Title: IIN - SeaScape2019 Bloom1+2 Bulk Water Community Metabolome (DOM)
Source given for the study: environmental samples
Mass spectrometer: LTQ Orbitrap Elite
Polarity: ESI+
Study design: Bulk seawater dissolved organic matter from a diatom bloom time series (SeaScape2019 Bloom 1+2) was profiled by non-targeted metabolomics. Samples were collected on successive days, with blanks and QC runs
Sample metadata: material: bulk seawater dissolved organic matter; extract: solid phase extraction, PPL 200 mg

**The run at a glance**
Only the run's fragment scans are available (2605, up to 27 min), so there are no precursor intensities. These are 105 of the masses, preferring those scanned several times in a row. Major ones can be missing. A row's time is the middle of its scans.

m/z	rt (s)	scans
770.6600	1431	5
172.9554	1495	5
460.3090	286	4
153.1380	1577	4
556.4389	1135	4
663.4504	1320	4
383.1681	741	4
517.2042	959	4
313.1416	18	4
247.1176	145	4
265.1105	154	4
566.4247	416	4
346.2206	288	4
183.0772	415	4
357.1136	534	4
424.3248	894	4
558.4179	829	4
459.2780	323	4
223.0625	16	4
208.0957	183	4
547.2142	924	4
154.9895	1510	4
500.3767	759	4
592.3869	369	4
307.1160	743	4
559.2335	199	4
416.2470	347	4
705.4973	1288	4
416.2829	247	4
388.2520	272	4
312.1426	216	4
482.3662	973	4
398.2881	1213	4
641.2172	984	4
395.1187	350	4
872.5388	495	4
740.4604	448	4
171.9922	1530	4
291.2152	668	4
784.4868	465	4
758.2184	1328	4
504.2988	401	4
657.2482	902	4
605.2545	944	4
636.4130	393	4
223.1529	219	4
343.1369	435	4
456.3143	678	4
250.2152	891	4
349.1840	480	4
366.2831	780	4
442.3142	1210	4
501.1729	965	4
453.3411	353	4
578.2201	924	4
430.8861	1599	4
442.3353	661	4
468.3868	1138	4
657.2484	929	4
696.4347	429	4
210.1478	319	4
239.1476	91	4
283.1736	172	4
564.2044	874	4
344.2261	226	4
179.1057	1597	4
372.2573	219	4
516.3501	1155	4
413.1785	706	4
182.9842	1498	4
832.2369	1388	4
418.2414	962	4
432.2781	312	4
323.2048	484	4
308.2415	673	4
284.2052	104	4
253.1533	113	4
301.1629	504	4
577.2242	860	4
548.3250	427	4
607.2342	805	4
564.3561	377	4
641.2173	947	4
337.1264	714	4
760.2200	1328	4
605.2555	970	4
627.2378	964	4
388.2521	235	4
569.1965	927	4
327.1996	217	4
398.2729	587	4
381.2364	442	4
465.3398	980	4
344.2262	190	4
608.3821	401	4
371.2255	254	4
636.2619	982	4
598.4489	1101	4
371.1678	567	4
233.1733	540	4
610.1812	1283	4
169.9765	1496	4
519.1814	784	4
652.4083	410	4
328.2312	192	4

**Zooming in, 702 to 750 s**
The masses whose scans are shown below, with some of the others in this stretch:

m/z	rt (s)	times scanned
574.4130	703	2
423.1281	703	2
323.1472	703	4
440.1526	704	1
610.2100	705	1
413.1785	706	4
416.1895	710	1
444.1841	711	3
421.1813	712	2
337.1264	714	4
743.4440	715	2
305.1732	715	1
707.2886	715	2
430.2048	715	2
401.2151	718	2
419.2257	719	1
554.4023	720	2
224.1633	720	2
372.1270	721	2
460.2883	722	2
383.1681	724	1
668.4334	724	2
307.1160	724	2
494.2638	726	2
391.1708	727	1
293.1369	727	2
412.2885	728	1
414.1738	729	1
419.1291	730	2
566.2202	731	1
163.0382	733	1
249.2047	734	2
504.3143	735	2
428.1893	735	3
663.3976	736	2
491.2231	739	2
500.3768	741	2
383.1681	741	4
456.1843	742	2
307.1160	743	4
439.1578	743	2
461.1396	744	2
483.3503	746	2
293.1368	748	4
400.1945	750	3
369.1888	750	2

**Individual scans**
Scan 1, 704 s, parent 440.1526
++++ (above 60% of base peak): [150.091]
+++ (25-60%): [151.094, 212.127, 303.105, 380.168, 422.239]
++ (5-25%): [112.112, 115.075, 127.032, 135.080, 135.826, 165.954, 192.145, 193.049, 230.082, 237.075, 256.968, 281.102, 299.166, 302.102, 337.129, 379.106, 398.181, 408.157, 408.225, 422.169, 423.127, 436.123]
Neutral losses: NH3 to 423.127, C8H13NO5 to 237.075. Small ions: 150.091 C9H12NO+, 135.080 C9H11O+, 115.075 C6H11O2+, 112.112 C7H14N+. No confident formula. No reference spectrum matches.

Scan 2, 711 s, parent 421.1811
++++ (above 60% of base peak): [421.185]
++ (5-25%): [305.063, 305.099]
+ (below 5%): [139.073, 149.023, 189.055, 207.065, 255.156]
No confident formula. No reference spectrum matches.

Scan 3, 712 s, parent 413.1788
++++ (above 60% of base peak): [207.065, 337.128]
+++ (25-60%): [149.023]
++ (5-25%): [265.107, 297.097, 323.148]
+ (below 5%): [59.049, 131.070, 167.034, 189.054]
Likely formula C20H28O9 ([M+H]+, ion C20H29O9+). Estimated probability 0.85. Likely class: Benzene and substituted derivatives.
Fragment ions:
- 337.128 = C17H21O7+ (loss of C3H8O2)
- 323.148 = C17H23O6+ (loss of C3H6O3)
- 297.097 = C14H17O7+
- 265.107 = C14H17O5+
- 207.065 = C11H11O4+
- 189.054 = C11H9O3+
- 149.023 = C8H5O3+
- 131.070 = C6H11O3+
- 59.049 = C3H7O+

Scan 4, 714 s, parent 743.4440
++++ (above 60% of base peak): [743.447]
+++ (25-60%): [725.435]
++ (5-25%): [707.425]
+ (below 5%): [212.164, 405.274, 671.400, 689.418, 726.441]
Best ion formula, uncertain: C41H63N2O10+. Estimated probability 0.61.
Fragment ions:
- 743.447 = precursor
- 726.441 = C41H62N2O9+•
- 725.435 = C41H61N2O9+ (loss of H2O)
- 707.425 = C41H59N2O8+ (loss of 2 H2O)
- 405.274 = C23H37N2O4+
- 212.164 = C12H22NO2+

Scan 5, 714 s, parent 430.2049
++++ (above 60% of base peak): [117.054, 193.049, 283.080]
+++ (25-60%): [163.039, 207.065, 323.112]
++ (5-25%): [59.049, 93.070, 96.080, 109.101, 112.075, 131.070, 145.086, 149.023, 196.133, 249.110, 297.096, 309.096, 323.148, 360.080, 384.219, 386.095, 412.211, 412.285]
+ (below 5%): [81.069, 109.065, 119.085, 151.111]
Best ion formula, uncertain: C20H32NO9+. Estimated probability 0.79.
Fragment ions:
- 323.148 = C17H23O6+
- 297.096 = C14H17O7+
- 283.080 = C13H15O7+
- 249.110 = C14H17O4+
- 207.065 = C11H11O4+
- 196.133 = C11H18NO2+
- 193.049 = C10H9O4+
- 163.039 = C9H7O3+
- 151.111 = C10H15O+
- 149.023 = C8H5O3+
- 145.086 = C7H13O3+
- 131.070 = C6H11O3+
- 119.085 = C9H11+
- 117.054 = C5H9O3+
- 109.101 = C8H13+
- 109.065 = C7H9O+
- 93.070 = C7H9+
- 81.069 = C6H9+
- 59.049 = C3H7O+

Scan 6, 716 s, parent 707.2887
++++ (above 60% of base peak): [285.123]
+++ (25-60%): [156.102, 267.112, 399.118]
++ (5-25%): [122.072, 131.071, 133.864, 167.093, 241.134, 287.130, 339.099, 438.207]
Best ion formula, uncertain: C36H43N4O11+. Estimated probability 0.61.
Fragment ions:
- 438.207 = C17H32N3O10+
- 399.118 = C20H19N2O7+
- 339.099 = C21H13N3O2+•
- 285.123 = C16H17N2O3+
- 267.112 = C16H15N2O2+
- 167.093 = C7H11N4O+
- 156.102 = C8H14NO2+

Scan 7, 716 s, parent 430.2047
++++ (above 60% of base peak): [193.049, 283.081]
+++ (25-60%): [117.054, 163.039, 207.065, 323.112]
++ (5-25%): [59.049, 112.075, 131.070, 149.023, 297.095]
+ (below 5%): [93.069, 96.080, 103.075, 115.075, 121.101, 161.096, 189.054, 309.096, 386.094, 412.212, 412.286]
Likely formula C20H28O9 ([M+NH4]+, ion C20H32NO9+). Estimated probability 0.79.
Fragment ions:
- 297.095 = C14H17O7+
- 283.081 = C13H15O7+
- 207.065 = C11H11O4+
- 193.049 = C10H9O4+
- 163.039 = C9H7O3+
- 149.023 = C8H5O3+
- 131.070 = C6H11O3+
- 117.054 = C5H9O3+
- 93.069 = C7H9+
- 59.049 = C3H7O+

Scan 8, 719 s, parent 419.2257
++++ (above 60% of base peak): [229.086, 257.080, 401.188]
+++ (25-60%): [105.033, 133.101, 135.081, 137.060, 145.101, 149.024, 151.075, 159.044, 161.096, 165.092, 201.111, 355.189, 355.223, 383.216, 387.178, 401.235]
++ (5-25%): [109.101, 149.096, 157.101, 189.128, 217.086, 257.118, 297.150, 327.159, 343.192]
Best ion formula, uncertain: C20H35O9+. Another ion of the same compound would help confirm this.

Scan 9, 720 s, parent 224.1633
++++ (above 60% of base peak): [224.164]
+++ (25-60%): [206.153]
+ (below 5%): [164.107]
Likely formula C13H21NO2 ([M+H]+, ion C13H22NO2+). Estimated probability 0.87.
Fragment ions:
- 224.164 = precursor
- 206.153 = C13H20NO+ (loss of H2O)
- 164.107 = C10H14NO+ (loss of C3H8O)

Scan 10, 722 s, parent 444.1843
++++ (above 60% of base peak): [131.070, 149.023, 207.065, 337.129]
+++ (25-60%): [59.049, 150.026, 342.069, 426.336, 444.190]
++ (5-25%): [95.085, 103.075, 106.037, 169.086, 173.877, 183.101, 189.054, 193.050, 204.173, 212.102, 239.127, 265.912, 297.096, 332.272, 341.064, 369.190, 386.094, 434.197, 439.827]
Small ions: 169.086 C9H13O3+, 131.070 C6H11O3+, 103.075 C5H11O2+, 95.085 C7H11+, 59.049 C3H7O+. No confident formula. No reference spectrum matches.

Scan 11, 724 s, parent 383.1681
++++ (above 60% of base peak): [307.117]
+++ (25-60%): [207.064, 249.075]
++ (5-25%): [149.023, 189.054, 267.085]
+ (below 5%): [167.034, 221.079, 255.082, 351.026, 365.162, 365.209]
Likely formula C19H26O8 ([M+H]+, ion C19H27O8+). Estimated probability 0.81.
Fragment ions:
- 307.117 = C16H19O6+ (loss of C3H8O2)
- 267.085 = C13H15O6+
- 249.075 = C13H13O5+
- 207.064 = C11H11O4+
- 189.054 = C11H9O3+
- 149.023 = C8H5O3+

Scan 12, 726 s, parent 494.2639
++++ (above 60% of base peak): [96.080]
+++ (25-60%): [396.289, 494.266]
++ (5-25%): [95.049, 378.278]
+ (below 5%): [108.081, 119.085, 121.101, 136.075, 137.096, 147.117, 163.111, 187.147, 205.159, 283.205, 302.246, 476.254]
Neutral losses: H3PO4 to 396.289. Small ions: 96.080 C6H10N+, 95.049 C6H7O+. No confident formula. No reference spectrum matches.

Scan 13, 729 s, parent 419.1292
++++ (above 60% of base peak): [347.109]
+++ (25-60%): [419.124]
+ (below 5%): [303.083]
Likely formula C19H24O9 ([M+Na]+, ion C19H24NaO9+). Another ion of the same compound would help confirm this. Estimated probability 0.83.
Fragment ions:
- 347.109 = C16H20NaO7+ (loss of C3H4O2)
- 303.083 = C14H16NaO6+

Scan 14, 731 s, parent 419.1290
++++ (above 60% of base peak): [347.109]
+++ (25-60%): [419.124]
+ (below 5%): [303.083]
Likely formula C19H24O9 ([M+Na]+, ion C19H24NaO9+). Another ion of the same compound would help confirm this. Estimated probability 0.83.
Fragment ions:
- 347.109 = C16H20NaO7+ (loss of C3H4O2)

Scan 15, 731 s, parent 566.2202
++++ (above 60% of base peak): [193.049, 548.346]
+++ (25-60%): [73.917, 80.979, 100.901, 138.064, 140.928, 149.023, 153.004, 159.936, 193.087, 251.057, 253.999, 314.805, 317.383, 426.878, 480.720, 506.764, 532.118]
Best ion formula, uncertain: C27H36NO12+. A better scan would help confirm this.

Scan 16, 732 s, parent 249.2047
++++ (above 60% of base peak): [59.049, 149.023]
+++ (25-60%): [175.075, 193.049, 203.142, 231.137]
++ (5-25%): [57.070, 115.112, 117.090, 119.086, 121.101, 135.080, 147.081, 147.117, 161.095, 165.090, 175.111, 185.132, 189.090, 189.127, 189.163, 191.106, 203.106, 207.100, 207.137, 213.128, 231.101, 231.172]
Likely formula C13H28O4 ([M+H]+, ion C13H29O4+).

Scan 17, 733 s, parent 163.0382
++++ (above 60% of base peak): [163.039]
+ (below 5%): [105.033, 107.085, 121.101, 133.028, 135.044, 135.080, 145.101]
Likely formula C9H6O3 ([M+H]+, ion C9H7O3+). Estimated probability 0.71.
Fragment ions:
- 163.039 = precursor
- 135.044 = C8H7O2+ (loss of CO)
- 133.028 = C8H5O2+ (loss of CH2O)
- 105.033 = C7H5O+ (loss of C2H2O2)
Structure candidates for C9H6O3 [M+H]+, most likely first:
- 0.07 4-Methylphthalic anhydride, Cc1ccc2c(c1)C(=O)OC2=O
- 0.05 1a,7b-dihydrooxireno[2,3-c]isochromen-3-one, O=C1OC2OC2c2ccccc21
- 0.88 none of these

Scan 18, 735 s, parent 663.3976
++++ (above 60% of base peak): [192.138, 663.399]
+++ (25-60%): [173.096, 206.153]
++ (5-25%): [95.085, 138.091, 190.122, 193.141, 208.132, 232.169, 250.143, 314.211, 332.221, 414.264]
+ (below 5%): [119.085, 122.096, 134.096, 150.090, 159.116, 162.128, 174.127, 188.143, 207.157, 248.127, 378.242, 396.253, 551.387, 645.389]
Formula candidates: C39H55N2O7+, score 0.62. The first would be C39H54N2O7 as [M+H]+. Under C39H55N2O7+: fragments: 396.253 C25H34NO3+, 332.221 C20H30NO3+, 314.211 C20H28NO2+, 250.143 C14H20NO3+, 232.169 C15H22NO+, 208.132 C12H18NO2+, 206.153 C13H20NO+, 192.138 C12H18NO+, 190.122 C12H16NO+, 188.143 C13H18N+, 173.096 C12H13O+, 162.128 C11H16N+, 138.091 C8H12NO+, 95.085 C7H11+. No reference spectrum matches.

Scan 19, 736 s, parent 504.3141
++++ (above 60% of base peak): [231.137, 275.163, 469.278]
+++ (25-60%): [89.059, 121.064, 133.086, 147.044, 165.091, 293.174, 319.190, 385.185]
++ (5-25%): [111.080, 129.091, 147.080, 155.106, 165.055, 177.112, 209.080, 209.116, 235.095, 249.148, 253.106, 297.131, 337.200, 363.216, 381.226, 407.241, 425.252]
Likely formula C25H42O9 ([M+NH4]+, ion C25H46NO9+). Estimated probability 0.79.
Fragment ions:
- 469.278 = C25H41O8+ (loss of H2O + NH3)
- 425.252 = C23H37O7+
- 407.241 = C23H35O6+
- 275.163 = C17H23O3+
- 253.106 = C13H17O5+
- 249.148 = C15H21O3+
- 235.095 = C13H15O4+
- 231.137 = C15H19O2+
- 209.116 = C12H17O3+
- 209.080 = C11H13O4+
- 177.112 = C8H17O4+
- 165.091 = C10H13O2+
- 165.055 = C9H9O3+
- 155.106 = C9H15O2+
- 147.080 = C10H11O+
- 147.044 = C9H7O2+
- 133.086 = C6H13O3+
- 129.091 = C7H13O2+
- 121.064 = C8H9O+
- 111.080 = C7H11O+
- 89.059 = C4H9O2+

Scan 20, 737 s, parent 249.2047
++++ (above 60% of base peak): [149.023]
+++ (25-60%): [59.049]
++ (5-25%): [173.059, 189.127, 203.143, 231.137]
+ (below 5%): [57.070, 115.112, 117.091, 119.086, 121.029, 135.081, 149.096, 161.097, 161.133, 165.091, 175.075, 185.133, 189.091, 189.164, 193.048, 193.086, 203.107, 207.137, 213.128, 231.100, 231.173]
Likely formula C13H28O4 ([M+H]+, ion C13H29O4+).

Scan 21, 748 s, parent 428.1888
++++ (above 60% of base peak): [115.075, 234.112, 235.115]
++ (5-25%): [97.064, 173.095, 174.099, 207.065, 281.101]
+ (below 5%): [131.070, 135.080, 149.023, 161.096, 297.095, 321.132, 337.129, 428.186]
Best ion formula, uncertain: C20H30NO9+. A better scan would help confirm this. Estimated probability 0.69.
Fragment ions:
- 428.186 = precursor
- 281.101 = C14H17O6+
- 234.112 = C13H16NO3+
- 207.065 = C11H11O4+
- 173.095 = C12H13O+
- 115.075 = C6H11O2+
- 97.064 = C6H9O+

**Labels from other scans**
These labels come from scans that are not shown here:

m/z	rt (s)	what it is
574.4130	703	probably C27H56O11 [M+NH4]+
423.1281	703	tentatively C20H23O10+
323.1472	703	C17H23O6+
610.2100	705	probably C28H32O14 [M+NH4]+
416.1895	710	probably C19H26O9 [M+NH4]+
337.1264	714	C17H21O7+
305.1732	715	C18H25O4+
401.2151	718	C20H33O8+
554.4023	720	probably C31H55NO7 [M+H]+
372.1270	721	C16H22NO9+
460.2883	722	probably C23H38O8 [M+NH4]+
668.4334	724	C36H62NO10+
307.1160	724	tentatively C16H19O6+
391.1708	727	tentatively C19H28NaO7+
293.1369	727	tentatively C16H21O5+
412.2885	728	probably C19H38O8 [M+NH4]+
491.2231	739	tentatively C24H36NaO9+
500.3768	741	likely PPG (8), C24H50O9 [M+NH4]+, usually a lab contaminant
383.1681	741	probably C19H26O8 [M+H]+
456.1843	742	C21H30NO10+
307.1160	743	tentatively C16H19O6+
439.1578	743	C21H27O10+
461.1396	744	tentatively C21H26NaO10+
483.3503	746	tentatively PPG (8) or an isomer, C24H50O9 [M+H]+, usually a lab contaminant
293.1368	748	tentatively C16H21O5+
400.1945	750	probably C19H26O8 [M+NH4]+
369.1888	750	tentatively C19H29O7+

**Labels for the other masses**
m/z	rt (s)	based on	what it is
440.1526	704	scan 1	unknown
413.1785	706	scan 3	probably C20H28O9 [M+H]+
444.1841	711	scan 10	unknown
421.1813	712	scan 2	unknown
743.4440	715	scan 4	tentatively C41H63N2O10+
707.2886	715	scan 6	tentatively C36H43N4O11+
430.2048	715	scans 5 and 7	probably C20H28O9 [M+NH4]+
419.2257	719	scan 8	tentatively C20H35O9+
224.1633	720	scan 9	probably C13H21NO2 [M+H]+
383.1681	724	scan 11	probably C19H26O8 [M+H]+
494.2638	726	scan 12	unknown
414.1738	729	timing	probably [M+NH4]+ of the molecule that gives 419.1291 (C19H24O9)
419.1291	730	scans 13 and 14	probably C19H24O9 [M+Na]+
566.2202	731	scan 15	tentatively C27H36NO12+
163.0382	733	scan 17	probably C9H6O3 [M+H]+
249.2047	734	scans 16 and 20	probably C13H28O4 [M+H]+
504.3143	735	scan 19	probably C25H42O9 [M+NH4]+
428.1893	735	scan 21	tentatively C20H30NO9+
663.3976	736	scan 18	unknown

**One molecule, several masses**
- At 730 s, 2 masses probably come from one molecule, C19H24O9: 419.1291 [M+Na]+ and 414.1738 [M+NH4]+.